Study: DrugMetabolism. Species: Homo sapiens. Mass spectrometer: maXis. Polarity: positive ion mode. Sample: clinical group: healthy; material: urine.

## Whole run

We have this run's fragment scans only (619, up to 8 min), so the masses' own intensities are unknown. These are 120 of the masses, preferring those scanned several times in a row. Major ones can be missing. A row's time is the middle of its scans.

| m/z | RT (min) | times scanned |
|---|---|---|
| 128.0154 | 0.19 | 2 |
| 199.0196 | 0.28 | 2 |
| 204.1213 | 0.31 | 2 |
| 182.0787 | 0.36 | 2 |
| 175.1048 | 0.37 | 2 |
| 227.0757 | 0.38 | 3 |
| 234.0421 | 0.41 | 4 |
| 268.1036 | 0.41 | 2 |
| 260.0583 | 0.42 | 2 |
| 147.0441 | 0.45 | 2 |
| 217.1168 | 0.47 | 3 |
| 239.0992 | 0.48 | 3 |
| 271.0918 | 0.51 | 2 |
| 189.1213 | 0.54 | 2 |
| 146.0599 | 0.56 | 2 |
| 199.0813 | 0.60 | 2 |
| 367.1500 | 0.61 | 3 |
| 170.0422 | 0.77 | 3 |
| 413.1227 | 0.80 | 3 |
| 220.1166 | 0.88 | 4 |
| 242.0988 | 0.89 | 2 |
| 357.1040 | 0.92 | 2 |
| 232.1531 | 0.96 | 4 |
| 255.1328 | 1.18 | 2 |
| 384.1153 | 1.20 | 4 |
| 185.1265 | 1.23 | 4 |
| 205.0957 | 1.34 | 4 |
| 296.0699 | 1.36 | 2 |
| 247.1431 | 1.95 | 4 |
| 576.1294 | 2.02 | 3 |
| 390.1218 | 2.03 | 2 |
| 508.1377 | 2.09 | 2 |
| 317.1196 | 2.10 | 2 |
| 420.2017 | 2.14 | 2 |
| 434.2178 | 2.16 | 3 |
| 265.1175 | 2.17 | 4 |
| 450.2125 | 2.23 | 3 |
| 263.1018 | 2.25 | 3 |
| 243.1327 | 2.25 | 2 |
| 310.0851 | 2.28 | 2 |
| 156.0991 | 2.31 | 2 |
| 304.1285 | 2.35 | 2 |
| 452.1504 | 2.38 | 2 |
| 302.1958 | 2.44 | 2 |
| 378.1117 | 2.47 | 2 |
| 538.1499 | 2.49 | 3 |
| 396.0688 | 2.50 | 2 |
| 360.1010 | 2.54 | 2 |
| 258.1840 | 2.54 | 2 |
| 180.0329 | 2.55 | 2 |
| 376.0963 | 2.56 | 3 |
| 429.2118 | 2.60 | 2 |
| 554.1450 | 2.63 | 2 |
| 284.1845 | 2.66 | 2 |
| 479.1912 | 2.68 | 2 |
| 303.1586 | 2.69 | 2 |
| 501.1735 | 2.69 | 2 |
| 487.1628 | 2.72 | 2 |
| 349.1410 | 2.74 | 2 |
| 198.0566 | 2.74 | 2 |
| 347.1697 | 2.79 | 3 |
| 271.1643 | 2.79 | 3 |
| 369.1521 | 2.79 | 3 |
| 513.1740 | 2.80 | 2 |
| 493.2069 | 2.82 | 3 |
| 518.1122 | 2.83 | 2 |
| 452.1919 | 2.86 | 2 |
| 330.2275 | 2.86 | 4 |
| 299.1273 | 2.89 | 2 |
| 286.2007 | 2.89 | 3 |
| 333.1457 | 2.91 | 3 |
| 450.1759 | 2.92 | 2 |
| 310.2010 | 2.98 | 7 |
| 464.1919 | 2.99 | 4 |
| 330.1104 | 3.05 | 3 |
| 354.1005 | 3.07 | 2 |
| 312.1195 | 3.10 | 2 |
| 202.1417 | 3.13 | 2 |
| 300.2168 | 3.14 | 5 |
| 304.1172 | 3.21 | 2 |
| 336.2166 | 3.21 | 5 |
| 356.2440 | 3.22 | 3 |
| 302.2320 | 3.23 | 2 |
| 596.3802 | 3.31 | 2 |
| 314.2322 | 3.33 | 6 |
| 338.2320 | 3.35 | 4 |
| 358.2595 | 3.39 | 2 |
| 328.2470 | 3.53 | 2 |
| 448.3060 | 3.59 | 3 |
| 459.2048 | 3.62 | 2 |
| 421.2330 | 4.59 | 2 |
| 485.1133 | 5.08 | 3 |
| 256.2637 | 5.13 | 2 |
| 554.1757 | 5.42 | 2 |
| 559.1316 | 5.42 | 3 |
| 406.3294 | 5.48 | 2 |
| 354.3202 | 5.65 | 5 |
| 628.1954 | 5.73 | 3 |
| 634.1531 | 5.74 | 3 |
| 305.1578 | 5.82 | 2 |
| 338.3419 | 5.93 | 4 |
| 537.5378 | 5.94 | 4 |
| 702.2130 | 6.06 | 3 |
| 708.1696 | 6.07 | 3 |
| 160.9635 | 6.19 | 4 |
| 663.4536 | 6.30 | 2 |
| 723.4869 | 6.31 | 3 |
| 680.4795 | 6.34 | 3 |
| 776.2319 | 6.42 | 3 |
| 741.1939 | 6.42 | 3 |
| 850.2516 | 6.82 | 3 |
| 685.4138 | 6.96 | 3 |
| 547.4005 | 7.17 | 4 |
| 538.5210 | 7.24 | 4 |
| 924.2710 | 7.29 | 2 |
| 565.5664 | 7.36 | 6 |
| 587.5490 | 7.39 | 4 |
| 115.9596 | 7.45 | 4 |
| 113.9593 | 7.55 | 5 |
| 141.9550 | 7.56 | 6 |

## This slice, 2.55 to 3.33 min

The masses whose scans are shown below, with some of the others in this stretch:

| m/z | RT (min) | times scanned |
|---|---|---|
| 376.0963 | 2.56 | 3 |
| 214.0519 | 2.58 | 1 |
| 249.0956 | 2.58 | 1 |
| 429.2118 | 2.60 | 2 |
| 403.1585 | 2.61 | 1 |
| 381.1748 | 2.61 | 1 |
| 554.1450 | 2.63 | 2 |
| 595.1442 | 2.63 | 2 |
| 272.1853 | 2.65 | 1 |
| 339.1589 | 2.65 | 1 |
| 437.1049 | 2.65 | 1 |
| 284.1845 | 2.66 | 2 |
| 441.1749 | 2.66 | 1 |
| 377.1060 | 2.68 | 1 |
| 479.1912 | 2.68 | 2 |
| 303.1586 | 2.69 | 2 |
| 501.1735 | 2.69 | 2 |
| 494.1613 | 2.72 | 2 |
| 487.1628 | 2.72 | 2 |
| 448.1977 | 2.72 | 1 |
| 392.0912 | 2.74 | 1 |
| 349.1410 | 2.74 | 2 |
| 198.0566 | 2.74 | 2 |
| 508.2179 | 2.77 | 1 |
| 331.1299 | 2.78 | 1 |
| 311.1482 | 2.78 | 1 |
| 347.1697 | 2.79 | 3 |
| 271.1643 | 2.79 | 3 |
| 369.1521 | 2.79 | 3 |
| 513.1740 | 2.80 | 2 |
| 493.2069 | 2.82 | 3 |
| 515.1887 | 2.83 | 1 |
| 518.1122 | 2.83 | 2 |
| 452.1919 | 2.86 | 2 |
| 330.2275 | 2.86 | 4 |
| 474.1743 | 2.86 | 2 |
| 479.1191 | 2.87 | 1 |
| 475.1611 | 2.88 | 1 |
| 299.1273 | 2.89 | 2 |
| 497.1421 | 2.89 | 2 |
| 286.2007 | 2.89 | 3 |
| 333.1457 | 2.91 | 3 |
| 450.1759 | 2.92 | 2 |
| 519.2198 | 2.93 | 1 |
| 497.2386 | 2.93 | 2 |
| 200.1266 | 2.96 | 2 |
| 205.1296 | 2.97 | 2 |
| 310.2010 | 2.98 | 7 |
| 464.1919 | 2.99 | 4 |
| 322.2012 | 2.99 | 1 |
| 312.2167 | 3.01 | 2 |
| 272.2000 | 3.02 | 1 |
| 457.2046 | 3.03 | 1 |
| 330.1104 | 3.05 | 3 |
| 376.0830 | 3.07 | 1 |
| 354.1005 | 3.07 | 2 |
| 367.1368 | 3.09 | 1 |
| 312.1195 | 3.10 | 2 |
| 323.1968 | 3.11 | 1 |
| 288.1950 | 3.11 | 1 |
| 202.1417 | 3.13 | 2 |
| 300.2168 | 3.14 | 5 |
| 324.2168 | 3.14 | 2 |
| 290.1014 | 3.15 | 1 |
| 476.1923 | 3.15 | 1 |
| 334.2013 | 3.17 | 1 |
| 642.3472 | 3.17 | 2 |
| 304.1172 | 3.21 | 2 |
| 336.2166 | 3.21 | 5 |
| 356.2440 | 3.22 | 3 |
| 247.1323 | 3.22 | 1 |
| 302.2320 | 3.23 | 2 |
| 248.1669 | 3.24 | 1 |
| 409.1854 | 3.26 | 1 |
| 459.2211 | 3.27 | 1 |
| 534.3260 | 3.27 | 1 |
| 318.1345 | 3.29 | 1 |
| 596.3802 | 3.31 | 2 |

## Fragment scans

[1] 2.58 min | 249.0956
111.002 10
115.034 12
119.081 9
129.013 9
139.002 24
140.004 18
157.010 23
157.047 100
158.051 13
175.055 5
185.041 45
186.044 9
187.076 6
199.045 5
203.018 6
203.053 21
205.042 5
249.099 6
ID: Ion formula C10H17O7+; adduct and structure open. This scan alone may not settle the call. Some main peaks are unassigned, so the spectrum may be mixed.

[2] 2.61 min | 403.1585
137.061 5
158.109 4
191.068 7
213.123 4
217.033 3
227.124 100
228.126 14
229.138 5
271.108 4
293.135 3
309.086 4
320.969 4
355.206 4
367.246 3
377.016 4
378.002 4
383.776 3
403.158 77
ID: Ion formula C16H28NaO10+; adduct and structure open. This scan alone may not settle the call.
Peaks:
  137.061: C8H9O2+
  227.124: C10H20NaO4+
  229.138: C10H22NaO4+
  403.158: C16H28NaO10+ precursor

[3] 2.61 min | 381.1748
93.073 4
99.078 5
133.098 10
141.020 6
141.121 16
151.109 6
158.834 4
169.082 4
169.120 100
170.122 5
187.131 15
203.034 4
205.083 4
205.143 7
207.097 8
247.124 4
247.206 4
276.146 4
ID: Tentative composition C16H29O10+.
Peaks:
  169.120: C10H17O2+
  187.131: C10H19O3+
  205.143: C10H21O4+

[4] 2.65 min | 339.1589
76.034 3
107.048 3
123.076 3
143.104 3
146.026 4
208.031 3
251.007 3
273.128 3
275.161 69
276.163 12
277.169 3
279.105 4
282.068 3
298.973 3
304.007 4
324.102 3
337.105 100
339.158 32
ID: Tentative composition C19H24NaO4+. Another ion of the same compound would help confirm this.

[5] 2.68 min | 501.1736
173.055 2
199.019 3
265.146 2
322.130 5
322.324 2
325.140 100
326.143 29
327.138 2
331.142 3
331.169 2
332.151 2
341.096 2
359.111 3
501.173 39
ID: Tentative composition C24H30NaO10+.
Peaks:
  325.140: C18H22NaO4+
  501.173: C24H30NaO10+ precursor

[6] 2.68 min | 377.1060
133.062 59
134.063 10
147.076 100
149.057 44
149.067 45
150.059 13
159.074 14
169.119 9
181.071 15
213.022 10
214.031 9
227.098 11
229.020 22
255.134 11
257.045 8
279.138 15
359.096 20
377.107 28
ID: Tentative composition C19H21O6S+. This scan alone may not settle the call. Some main peaks are unassigned, so the spectrum may be mixed.

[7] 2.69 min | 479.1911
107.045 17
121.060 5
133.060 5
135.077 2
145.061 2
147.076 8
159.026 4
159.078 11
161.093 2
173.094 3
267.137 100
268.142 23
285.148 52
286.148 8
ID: Ion C24H31O10+, likely [M+H]+ of C24H30O10; structure open. Likely class: Lignan glycosides.
Peaks:
  159.078: C11H11O+
  267.137: C18H19O2+
  285.148: C18H21O3+
Candidates for C24H30O10 [M+H]+, with the chance of each:
  Enterodiol glucuronide, O=C(O)C1OC(Oc2cccc(CC(CO)C(CO)Cc3cccc(O)c3)c2)C(O)C(O)C1O, p=15%
  other, p=85%

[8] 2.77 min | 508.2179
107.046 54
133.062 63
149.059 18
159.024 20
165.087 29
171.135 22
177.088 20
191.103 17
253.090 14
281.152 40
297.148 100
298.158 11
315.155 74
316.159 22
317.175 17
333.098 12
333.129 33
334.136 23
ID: Ion C25H34NO10+, likely [M+NH4]+ of C25H30O10; structure open.
Peaks:
  149.059: C9H9O2+
  253.090: C9H17O8+
  281.152: C19H21O2+
  297.148: C19H21O3+
  298.158: C22H20N+
  315.155: C19H23O4+
  317.175: C19H25O4+
  333.098: C17H17O7+
  333.129: C18H21O6+
Candidates for C25H30O10 [M+NH4]+, with the chance of each:
  O=C(CCc1ccc(O)cc1)CC(CCc1ccc(O)cc1)OC1OC(C(=O)O)C(O)C(O)C1O (in silico), p=11%
  other, p=89%

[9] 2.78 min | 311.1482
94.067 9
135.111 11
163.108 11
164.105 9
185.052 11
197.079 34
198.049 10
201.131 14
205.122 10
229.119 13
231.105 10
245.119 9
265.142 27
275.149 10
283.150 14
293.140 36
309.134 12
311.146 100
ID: Tentative composition C16H23O6+.

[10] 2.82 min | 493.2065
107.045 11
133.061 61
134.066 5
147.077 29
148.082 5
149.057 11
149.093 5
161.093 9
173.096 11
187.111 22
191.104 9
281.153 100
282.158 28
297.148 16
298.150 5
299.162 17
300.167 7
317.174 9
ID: Ion C25H33O10+, likely [M+H]+ of C25H32O10; structure open.
Peaks:
  173.096: C12H13O+
  187.111: C13H15O+
  281.153: C19H21O2+
  297.148: C19H21O3+
  299.162: C19H23O3+
  317.174: C19H25O4+

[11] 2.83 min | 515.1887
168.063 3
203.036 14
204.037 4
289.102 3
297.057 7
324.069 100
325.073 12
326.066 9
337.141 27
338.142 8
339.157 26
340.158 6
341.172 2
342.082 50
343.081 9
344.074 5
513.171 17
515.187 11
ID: Elutes with scan 10, and the two masses fit one molecule, C25H32O10, as [M+H]+ there and [M+Na]+ here. The ion is then C25H32NaO10+.

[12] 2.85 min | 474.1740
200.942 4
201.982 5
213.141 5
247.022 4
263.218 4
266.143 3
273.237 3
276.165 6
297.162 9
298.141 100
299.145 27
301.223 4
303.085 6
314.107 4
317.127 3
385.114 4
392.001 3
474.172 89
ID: Ion C22H29NNaO9+, likely [M+Na]+ of C22H29NO9; structure open. Another ion of the same compound would help confirm this.

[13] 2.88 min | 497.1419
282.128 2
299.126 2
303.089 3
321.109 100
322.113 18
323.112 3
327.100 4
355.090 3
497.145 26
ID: Ion C24H26NaO10+, likely [M+Na]+ of C24H26O10; structure open. Likely class: Lignan glycosides. Another ion of the same compound would help confirm this.
Peaks:
  321.109: C18H18NaO4+
  497.145: C24H26NaO10+ precursor

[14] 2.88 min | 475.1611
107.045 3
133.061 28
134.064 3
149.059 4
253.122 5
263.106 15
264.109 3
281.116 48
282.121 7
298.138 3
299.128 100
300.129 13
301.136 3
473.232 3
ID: Comes out with scan 13, and the two masses fit one molecule, C24H26O10, as [M+Na]+ there and [M+H]+ here. [M+H]+ of C24H26O10; a weak lead is Enterolactone 3''-glucuronide, O=C1OCC(Cc2cccc(OC3OC(C(=O)O)C(O)C(O)C3O)c2)C1Cc1cccc(O)c1 or something close to it.
Peaks:
  149.059: C9H9O2+
  253.122: C17H17O2+
  263.106: C18H15O2+
  281.116: C18H17O3+
  299.128: C18H19O4+
Candidates for C24H26O10 [M+H]+, with the chance of each:
  Enterolactone 3''-glucuronide, O=C1OCC(Cc2cccc(OC3OC(C(=O)O)C(O)C(O)C3O)c2)C1Cc1cccc(O)c1, p=28%
  Enterolactone 3'-glucuronide, O=C1OCC(Cc2cccc(O)c2)C1Cc1cccc(OC2OC(C(=O)O)C(O)C(O)C2O)c1, p=15%
  other, p=57%

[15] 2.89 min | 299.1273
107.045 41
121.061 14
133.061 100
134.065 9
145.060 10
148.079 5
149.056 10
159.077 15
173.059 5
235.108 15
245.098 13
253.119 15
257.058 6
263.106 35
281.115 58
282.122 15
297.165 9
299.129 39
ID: Ion formula C18H19O4+; adduct and structure open. This scan alone may not settle the call. Some main peaks are unassigned, so the spectrum may be mixed.

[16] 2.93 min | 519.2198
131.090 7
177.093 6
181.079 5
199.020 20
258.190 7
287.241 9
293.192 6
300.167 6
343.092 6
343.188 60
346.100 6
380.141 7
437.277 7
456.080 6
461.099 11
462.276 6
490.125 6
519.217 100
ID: Tentative composition C25H36NaO10+.
Peaks:
  199.020: C6H8NaO6+
  293.192: C14H29O6+
  519.217: C25H36NaO10+ precursor

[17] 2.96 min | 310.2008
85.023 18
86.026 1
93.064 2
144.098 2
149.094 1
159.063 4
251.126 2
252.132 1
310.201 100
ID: Tentative composition C17H28NO4+.

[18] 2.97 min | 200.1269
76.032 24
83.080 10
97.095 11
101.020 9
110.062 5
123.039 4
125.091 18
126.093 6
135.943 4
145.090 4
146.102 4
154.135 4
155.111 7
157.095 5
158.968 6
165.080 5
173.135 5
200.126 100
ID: Tentative composition C10H18NO3+. This scan alone may not settle the call.

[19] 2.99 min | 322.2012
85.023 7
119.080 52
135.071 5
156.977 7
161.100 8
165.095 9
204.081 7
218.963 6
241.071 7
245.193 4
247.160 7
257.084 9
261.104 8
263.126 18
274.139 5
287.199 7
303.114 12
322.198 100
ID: Tentative composition C16H29NNaO4+. Another ion of the same compound would help confirm this.

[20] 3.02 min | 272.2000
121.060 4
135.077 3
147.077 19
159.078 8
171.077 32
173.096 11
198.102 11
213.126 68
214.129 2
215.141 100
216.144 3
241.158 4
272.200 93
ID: Ion formula C18H26NO+; adduct and structure open. Likely class: Morphinans.
Peaks:
  173.096: C12H13O+ (loss of C6H13N)
  213.126: C15H17O+ (loss of C3H9N)
  215.141: C15H19O+ (loss of C3H7N)
  272.200: C18H26NO+ precursor

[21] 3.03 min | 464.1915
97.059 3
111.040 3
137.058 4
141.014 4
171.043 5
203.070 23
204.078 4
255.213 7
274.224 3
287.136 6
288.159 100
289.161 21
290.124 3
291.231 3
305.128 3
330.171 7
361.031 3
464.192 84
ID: Ion C23H30NO9+, likely [M+H]+ of C23H29NO9; structure open. Likely class: Organooxygen compounds.
Peaks:
  137.058: C8H9O2+
  171.043: C11H7O2+
  203.070: C12H11O3+
  288.159: C17H22NO3+
  464.192: C23H30NO9+ precursor
Candidates for C23H29NO9 [M+H]+, with the chance of each:
  COc1cc(C=CC=CC(=O)N2CCCCC2)ccc1OC1OC(C(=O)O)C(O)C(O)C1O (in silico), p=20%
  other, p=80%

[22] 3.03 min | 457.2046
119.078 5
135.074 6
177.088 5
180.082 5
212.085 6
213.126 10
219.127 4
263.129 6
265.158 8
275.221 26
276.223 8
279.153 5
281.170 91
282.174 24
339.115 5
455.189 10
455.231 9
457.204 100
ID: Tentative composition C20H34NaO10+. Another ion of the same compound would help confirm this.
Peaks:
  177.088: C9H14NaO2+
  275.221: C15H31O4+
  279.153: C14H24NaO4+
  281.170: C14H26NaO4+
  457.204: C20H34NaO10+ precursor

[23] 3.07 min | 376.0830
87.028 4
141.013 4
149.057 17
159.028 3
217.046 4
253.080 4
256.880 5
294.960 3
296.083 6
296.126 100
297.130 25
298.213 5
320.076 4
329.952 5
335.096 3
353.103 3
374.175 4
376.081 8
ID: Ion C16H19NNaO6S+, likely [M+Na]+ of C16H19NO6S; structure open. Another ion of the same compound would help confirm this.
Peaks:
  149.057: C7H10NaO2+
  253.080: C14H14NaO3+
  296.126: C16H19NNaO3+ (loss of SO3)
  376.081: C16H19NNaO6S+ precursor

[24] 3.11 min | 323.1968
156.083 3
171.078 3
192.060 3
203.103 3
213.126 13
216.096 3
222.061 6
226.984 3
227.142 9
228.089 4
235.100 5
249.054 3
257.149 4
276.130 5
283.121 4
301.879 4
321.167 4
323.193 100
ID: Tentative formulas, best first: C17H27N2O4+, score 0.09.

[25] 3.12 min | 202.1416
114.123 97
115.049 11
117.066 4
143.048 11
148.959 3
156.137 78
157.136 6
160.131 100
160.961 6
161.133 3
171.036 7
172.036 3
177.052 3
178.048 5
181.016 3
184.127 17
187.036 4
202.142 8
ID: Tentatively N-Acetylaminooctanoic acid, CCCCCCC(NC(C)=O)C(=O)O (C10H19NO3, [M+H]+). Likely class: Carboxylic acids and derivatives. This scan alone may not settle the call.
Peaks:
  156.137: C9H18NO+ (loss of CH2O2)
  160.131: C8H18NO2+ (loss of C2H2O)
  202.142: C10H20NO3+ precursor
Candidates for C10H19NO3 [M+H]+, with the chance of each:
  N-Acetylaminooctanoic acid, CCCCCCC(NC(C)=O)C(=O)O, p=61%
  other, p=39%

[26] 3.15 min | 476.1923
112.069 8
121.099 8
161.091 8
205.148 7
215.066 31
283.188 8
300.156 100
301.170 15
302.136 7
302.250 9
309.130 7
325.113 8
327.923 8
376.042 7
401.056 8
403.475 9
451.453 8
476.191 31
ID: Tentative composition C24H30NO9+. This scan alone may not settle the call.
Peaks:
  121.099: C9H13+
  300.156: C18H22NO3+
  302.136: C17H20NO4+
  309.130: C16H21O6+
  476.191: C24H30NO9+ precursor

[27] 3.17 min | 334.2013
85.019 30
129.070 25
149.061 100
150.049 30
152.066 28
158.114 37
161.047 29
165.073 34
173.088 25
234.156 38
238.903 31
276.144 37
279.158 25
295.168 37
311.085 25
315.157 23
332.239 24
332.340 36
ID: Tentative composition C17H29NNaO4+. Another ion of the same compound would help confirm this. Some main peaks are unassigned, so the spectrum may be mixed.

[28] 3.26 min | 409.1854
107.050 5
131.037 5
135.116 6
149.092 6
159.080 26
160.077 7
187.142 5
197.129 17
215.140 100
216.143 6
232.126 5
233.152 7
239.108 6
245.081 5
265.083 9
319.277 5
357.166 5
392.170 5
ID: Tentative composition C21H29O8+.
Peaks:
  107.050: C7H7O+
  135.116: C10H15+
  159.080: C11H11O+
  215.140: C15H19O+
  233.152: C15H21O2+
  245.081: C14H13O4+

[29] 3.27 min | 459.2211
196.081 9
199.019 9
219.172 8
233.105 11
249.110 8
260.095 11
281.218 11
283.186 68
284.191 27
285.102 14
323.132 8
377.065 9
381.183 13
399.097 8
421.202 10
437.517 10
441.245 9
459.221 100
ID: Ion formula C20H36NaO10+; adduct and structure open. This scan alone may not settle the call.

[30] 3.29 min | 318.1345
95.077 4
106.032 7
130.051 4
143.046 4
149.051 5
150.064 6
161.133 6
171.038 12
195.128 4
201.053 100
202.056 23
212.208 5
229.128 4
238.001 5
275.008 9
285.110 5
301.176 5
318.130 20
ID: Tentative composition C17H20NO5+. This scan alone may not settle the call.
Peaks:
  161.133: C12H17+
  201.053: C12H9O3+
  318.130: C17H20NO5+ precursor

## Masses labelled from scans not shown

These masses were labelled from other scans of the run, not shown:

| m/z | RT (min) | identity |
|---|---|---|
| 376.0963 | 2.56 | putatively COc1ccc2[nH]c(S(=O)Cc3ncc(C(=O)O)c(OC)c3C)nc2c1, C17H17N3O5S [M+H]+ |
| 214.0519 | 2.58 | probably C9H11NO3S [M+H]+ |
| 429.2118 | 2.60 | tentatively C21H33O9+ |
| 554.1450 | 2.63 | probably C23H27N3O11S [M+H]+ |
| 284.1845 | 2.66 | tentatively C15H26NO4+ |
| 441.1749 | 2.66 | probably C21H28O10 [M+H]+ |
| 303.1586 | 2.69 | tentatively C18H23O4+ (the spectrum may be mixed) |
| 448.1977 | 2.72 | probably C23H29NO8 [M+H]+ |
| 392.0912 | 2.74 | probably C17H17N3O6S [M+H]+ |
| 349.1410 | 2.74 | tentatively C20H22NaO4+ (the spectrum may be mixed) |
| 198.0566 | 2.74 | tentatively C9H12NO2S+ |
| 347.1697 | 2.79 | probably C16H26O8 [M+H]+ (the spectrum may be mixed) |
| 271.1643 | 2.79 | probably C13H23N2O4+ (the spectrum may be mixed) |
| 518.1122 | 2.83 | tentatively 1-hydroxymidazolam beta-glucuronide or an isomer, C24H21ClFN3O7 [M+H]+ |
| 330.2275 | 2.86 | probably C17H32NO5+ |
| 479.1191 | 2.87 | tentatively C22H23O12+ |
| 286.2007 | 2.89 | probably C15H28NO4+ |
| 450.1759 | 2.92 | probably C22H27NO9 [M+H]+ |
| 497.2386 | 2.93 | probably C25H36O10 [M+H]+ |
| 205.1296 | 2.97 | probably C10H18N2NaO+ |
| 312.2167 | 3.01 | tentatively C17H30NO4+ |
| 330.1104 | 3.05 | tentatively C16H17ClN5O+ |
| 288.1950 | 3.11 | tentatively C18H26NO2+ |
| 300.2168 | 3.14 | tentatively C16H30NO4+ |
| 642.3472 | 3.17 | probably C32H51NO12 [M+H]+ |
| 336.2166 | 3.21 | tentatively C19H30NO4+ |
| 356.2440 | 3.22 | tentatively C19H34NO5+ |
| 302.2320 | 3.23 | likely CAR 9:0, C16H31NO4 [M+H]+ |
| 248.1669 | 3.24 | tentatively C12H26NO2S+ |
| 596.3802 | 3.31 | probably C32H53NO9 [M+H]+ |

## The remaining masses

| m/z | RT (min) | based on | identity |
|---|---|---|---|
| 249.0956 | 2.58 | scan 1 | probably C10H17O7+ (the spectrum may be mixed) |
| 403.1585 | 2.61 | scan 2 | probably C16H28NaO10+ |
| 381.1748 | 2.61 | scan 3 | tentatively C16H29O10+ |
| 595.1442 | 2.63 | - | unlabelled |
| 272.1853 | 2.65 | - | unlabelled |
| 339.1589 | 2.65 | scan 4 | tentatively C19H24NaO4+ |
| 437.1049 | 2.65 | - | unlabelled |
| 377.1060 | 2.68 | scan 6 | tentatively C19H21O6S+ (the spectrum may be mixed) |
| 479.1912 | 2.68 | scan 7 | probably C24H30O10 [M+H]+ |
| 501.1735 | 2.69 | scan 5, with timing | probably [M+Na]+ of the molecule that gives 479.1912 (C24H30O10) |
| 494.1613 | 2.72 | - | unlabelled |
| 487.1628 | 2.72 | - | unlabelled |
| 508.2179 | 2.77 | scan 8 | probably C25H30O10 [M+NH4]+ |
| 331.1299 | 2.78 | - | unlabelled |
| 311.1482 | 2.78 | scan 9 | tentatively C16H23O6+ |
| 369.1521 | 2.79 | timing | probably [M+Na]+ of the molecule that gives 347.1697 (C16H26O8) |
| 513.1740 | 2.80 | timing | probably [M+Na]+ of the molecule that gives 508.2179 (C25H30O10) |
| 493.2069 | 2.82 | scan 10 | probably C25H32O10 [M+H]+ |
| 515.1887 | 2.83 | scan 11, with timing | probably [M+Na]+ of the molecule that gives 493.2069 (C25H32O10) |
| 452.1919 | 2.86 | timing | probably [M+H]+ of the molecule that gives 474.1743 (C22H29NO9) |
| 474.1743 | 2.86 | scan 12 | probably C22H29NO9 [M+Na]+ |
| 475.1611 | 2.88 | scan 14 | tentatively Enterolactone 3''-glucuronide or an isomer, C24H26O10 [M+H]+ |
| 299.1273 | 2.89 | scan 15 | probably C18H19O4+ (the spectrum may be mixed) |
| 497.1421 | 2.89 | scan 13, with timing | probably [M+Na]+ of the molecule that gives 475.1611 (tentatively Enterolactone 3''-glucuronide or an isomer) |
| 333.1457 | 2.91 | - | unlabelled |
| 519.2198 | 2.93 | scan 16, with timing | probably [M+Na]+ of the molecule that gives 497.2386 (C25H36O10) |
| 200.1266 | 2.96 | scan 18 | tentatively C10H18NO3+ |
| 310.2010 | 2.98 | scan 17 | tentatively C17H28NO4+ |
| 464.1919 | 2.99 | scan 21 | probably C23H29NO9 [M+H]+ |
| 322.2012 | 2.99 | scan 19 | tentatively C16H29NNaO4+ |
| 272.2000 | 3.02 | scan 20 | C18H26NO+ |
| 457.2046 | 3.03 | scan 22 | tentatively C20H34NaO10+ |
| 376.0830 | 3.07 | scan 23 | probably C16H19NO6S [M+Na]+ |
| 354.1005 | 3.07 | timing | probably [M+H]+ of the molecule that gives 376.0830 (C16H19NO6S) |
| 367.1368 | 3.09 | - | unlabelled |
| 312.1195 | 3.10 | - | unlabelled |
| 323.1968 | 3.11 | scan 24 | unlabelled |
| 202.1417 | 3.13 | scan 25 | tentatively N-Acetylaminooctanoic acid, C10H19NO3 [M+H]+ |
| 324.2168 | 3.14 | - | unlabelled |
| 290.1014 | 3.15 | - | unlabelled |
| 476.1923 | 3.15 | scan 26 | tentatively C24H30NO9+ |
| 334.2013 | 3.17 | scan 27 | tentatively C17H29NNaO4+ (the spectrum may be mixed) |
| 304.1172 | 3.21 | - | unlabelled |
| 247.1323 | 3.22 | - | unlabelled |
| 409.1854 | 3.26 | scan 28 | tentatively C21H29O8+ |
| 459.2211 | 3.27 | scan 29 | probably C20H36NaO10+ |
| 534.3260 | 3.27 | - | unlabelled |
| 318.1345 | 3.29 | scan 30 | tentatively C17H20NO5+ |

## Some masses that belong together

- At 2.68 min, 2 masses probably come from one molecule, C24H30O10: 479.1912 [M+H]+ and 501.1735 [M+Na]+.
- At 2.77 min, 2 masses probably come from one molecule, C25H30O10: 508.2179 [M+NH4]+ and 513.1740 [M+Na]+.
- At 2.79 min, 2 masses probably come from one molecule, C16H26O8: 347.1697 [M+H]+ and 369.1521 [M+Na]+.
- At 2.82 min, 2 masses probably come from one molecule, C25H32O10: 493.2069 [M+H]+ and 515.1887 [M+Na]+.
- At 2.86 min, 2 masses probably come from one molecule, C22H29NO9: 474.1743 [M+Na]+ and 452.1919 [M+H]+.
- At 2.88 min, 2 masses probably come from one molecule, tentatively Enterolactone 3''-glucuronide or an isomer (C24H26O10): 475.1611 [M+H]+ and 497.1421 [M+Na]+.
- At 2.93 min, 2 masses probably come from one molecule, C25H36O10: 497.2386 [M+H]+ and 519.2198 [M+Na]+.
- At 3.07 min, 2 masses probably come from one molecule, C16H19NO6S: 376.0830 [M+Na]+ and 354.1005 [M+H]+.